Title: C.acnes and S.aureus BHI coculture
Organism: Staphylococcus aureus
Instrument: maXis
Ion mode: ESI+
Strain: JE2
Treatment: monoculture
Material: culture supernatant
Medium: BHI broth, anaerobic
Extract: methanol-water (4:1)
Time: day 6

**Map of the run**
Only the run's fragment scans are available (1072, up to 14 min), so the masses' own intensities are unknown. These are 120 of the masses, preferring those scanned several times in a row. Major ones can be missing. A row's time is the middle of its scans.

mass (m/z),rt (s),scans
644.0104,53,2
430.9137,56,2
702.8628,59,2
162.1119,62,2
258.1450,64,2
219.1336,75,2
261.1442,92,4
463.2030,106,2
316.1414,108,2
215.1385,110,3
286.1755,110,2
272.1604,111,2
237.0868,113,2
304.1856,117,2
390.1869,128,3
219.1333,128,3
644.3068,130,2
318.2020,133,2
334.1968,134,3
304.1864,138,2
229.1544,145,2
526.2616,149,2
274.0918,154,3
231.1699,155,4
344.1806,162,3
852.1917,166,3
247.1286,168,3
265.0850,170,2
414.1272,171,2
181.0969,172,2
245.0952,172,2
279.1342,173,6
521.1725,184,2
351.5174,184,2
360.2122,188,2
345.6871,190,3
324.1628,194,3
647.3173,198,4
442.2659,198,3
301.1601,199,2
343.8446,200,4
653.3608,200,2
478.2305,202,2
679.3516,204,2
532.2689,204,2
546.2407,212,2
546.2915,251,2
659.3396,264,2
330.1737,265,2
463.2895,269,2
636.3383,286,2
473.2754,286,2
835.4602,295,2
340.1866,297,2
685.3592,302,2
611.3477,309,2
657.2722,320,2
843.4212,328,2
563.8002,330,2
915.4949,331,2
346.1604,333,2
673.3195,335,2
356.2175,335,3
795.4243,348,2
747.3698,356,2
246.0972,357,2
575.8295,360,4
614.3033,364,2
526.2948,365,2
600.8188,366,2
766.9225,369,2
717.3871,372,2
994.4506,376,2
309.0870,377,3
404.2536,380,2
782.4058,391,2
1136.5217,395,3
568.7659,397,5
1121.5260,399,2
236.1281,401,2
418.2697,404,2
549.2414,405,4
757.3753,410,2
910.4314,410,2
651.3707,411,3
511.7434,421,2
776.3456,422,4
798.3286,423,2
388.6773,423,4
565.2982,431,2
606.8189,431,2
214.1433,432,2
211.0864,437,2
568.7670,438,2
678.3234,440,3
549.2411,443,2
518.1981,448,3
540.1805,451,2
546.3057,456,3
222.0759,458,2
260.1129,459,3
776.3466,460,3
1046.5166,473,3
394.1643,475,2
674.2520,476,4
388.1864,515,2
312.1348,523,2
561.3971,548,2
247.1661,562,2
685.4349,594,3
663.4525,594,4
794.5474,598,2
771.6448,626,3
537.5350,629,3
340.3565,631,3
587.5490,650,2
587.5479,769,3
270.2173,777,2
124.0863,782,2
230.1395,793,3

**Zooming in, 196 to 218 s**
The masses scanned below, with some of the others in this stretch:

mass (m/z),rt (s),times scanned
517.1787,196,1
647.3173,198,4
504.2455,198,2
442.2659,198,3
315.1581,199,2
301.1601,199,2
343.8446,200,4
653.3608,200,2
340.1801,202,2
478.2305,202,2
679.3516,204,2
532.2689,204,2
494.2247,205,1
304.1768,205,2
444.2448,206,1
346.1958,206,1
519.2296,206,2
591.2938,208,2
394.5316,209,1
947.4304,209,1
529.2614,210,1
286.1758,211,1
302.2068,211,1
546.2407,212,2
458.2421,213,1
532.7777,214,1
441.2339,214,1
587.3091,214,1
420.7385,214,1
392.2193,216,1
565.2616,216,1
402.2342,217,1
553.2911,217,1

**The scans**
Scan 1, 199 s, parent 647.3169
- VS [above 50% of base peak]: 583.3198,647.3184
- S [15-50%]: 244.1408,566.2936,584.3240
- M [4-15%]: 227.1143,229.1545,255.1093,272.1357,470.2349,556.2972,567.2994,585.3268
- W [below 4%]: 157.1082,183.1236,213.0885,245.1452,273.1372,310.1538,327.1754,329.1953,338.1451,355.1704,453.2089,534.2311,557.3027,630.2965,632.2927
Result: Tentative composition C26H47N8O9S+.

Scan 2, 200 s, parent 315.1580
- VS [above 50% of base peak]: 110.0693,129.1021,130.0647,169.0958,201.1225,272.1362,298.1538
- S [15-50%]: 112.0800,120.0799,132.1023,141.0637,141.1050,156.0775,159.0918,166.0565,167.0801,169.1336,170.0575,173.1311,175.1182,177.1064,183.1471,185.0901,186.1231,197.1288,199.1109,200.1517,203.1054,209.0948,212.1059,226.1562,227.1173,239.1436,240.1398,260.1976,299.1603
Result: By mass alone: 173.1311 C13H17+, 130.0647 C9H8N+, 129.1021 C6H13N2O+, 120.0799 C8H10N+.

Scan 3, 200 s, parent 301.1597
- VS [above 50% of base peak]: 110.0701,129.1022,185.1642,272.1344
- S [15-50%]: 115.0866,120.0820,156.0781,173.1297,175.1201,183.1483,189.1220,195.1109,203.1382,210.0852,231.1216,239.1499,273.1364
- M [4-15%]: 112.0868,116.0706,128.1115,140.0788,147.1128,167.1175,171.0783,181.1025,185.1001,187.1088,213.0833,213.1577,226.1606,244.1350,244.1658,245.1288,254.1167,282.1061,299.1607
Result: By mass alone: 129.1022 C6H13N2O+, 116.0706 C5H10NO2+, 115.0866 C5H11N2O+, 110.0701 C5H8N3+.

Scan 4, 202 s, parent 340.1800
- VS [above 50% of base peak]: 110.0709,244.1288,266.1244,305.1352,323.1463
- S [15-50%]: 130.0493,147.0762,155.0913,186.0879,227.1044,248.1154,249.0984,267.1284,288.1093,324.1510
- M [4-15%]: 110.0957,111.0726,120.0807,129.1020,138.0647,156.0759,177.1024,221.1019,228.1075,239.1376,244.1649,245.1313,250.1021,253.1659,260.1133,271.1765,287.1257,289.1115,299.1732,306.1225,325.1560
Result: By mass alone: 155.0913 C6H11N4O+, 130.0493 C5H8NO3+, 129.1020 C6H13N2O+, 120.0807 C8H10N+, 110.0709 C5H8N3+.

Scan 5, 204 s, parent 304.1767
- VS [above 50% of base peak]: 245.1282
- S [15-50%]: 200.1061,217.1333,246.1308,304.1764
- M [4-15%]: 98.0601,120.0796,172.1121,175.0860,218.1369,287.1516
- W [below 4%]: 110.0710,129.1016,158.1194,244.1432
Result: [M+H]+ of C15H21N5O2; probably N=C(N)NCCCC1NC(=O)C(Cc2ccccc2)NC1=O or a near isomer. Confidence 0.74. Likely class: Carboxylic acids and derivatives.

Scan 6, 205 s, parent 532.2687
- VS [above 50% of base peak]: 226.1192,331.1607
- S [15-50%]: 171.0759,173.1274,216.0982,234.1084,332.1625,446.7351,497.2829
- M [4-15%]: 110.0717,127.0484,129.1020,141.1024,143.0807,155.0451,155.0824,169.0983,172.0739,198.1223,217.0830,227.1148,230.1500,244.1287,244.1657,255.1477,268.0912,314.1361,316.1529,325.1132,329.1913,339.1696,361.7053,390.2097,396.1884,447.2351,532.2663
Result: By mass alone: 171.0759 C7H11N2O3+, 143.0807 C6H11N2O2+, 129.1020 C6H13N2O+.

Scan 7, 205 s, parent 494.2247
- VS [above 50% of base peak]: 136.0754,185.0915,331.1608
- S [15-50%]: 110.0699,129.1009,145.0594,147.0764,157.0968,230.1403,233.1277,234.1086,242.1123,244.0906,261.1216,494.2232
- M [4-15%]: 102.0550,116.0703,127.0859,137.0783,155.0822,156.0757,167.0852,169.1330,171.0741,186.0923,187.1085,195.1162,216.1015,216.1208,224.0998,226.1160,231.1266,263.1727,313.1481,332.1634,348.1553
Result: Tentatively CC(NC(=O)CNC(=O)C(CO)NC(=O)C1CCCN1C(=O)C(N)Cc1ccc(O)cc1)C(=O)O or a related isomer (C22H31N5O8, [M+H]+). Confidence 0.68.

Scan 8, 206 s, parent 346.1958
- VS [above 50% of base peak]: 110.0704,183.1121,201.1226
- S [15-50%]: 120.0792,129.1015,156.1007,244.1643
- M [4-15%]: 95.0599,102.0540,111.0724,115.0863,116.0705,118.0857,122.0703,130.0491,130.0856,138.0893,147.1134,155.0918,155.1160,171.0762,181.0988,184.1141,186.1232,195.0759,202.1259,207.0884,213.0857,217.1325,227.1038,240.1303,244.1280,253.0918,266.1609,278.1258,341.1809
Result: By mass alone: 130.0856 C6H12NO2+, 129.1015 C6H13N2O+, 122.0703 C6H8N3+, 110.0704 C5H8N3+, 102.0540 C4H8NO2+.

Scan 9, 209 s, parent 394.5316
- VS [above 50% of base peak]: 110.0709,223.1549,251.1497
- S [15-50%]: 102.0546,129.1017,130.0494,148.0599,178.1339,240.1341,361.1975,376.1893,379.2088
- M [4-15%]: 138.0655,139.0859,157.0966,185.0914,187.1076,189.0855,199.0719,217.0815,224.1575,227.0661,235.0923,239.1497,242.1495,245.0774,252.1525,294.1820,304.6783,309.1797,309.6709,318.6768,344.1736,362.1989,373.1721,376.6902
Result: By mass alone: 148.0599 C5H10NO4+, 130.0494 C5H8NO3+, 129.1017 C6H13N2O+, 110.0709 C5H8N3+, 102.0546 C4H8NO2+.

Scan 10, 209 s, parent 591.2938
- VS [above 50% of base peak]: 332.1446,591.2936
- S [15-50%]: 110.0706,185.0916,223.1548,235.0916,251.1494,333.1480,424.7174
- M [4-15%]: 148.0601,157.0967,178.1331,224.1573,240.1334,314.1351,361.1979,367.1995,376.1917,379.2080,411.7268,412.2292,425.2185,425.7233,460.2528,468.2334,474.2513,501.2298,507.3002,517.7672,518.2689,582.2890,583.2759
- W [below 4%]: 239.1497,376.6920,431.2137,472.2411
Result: By mass alone: 157.0967 C7H13N2O2+, 110.0706 C5H8N3+.

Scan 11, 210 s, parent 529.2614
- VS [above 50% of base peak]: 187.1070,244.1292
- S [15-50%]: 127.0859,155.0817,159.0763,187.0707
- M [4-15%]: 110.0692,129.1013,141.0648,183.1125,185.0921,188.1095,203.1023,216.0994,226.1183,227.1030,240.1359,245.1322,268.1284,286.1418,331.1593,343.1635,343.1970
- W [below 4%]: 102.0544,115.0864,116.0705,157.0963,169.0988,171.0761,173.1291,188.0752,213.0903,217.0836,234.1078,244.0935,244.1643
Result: Assigned product ions: 187.1070 C8H15N2O3+, 187.0707 C7H11N2O4+, 155.0817 C7H11N2O2+. Tentative composition C22H37N6O9+. Confidence 0.67.
Ranked candidates for C22H36N6O9 [M+H]+: CC(NC(=O)C1CCCN1C(=O)CNC(=O)C(NC(=O)C(CCC(=O)O)NC(=O)CN)C(C)C)C(=O)O (in silico) 0.12 | something else 0.88

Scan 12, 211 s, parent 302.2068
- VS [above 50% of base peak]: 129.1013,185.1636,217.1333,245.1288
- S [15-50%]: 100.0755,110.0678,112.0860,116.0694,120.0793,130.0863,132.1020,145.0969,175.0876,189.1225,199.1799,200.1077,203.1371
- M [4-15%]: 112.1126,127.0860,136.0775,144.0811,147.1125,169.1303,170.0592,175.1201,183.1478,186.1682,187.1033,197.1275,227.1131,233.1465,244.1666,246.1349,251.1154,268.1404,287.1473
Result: By mass alone: 145.0969 C6H13N2O2+, 132.1020 C6H14NO2+, 116.0694 C5H10NO2+, 112.0860 C5H10N3+, 100.0755 C5H10NO+.

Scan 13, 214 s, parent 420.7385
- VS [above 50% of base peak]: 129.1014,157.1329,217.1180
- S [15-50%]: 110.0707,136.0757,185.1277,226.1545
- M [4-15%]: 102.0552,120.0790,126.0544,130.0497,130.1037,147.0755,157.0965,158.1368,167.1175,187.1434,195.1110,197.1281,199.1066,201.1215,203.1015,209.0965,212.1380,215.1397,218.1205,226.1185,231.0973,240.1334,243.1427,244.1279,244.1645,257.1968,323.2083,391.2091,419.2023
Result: By mass alone: 157.1329 C8H17N2O+, 147.0755 C5H11N2O3+, 136.0757 C8H10NO+, 130.0497 C5H8NO3+, 110.0707 C5H8N3+.

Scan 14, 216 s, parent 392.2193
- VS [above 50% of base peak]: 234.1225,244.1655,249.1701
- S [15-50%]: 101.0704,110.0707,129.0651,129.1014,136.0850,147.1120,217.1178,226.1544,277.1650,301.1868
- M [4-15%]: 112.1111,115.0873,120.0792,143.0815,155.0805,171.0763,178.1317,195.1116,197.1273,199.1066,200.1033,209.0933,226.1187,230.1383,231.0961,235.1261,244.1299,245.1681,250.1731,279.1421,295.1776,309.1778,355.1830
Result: By mass alone: 147.1120 C6H15N2O2+, 129.0651 C5H9N2O2+, 112.1111 C7H14N+, 110.0707 C5H8N3+, 101.0704 C4H9N2O+.

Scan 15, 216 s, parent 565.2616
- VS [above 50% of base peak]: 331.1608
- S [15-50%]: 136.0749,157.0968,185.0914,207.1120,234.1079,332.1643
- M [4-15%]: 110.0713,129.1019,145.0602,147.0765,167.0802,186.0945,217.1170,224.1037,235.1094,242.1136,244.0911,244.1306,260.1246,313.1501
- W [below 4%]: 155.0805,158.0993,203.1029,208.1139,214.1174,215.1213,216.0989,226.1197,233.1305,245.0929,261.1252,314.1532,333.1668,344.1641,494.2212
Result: Ion C25H37N6O9+, likely [M+H]+ of C25H36N6O9; structure open. Confidence 0.85. Likely class: Polypeptides.
Ranked candidates for C25H36N6O9 [M+H]+: CC(N)C(=O)NC(Cc1ccc(O)cc1)C(=O)N1CCCC1C(=O)NC(CO)C(=O)NCC(=O)NC(C)C(=O)O (in silico) 0.11 | something else 0.89

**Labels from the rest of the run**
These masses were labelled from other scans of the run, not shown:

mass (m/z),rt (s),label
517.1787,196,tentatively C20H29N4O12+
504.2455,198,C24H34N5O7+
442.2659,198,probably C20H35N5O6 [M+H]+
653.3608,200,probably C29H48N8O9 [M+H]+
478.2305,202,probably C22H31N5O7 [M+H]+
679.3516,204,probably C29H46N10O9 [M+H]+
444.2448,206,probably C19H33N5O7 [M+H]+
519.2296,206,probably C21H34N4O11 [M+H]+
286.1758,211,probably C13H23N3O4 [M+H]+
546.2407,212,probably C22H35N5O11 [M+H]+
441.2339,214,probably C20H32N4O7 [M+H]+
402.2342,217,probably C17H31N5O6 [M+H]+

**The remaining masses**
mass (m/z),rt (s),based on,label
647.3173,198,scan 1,tentatively C26H47N8O9S+
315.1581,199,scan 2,no label
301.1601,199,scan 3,no label
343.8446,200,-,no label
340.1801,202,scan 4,no label
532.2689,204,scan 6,no label
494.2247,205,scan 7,"tentatively CC(NC(=O)CNC(=O)C(CO)NC(=O)C1CCCN1C(=O)C(N)Cc1ccc(O)cc1)C(=O)O or an isomer, C22H31N5O8 [M+H]+"
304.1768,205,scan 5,"likely N=C(N)NCCCC1NC(=O)C(Cc2ccccc2)NC1=O or an isomer, C15H21N5O2 [M+H]+"
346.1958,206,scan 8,no label
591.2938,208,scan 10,no label
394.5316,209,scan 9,no label
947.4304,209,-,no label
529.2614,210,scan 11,tentatively C22H37N6O9+
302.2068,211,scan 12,no label
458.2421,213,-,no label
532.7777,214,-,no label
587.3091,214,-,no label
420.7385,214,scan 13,no label
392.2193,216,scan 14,no label
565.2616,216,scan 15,probably C25H36N6O9 [M+H]+
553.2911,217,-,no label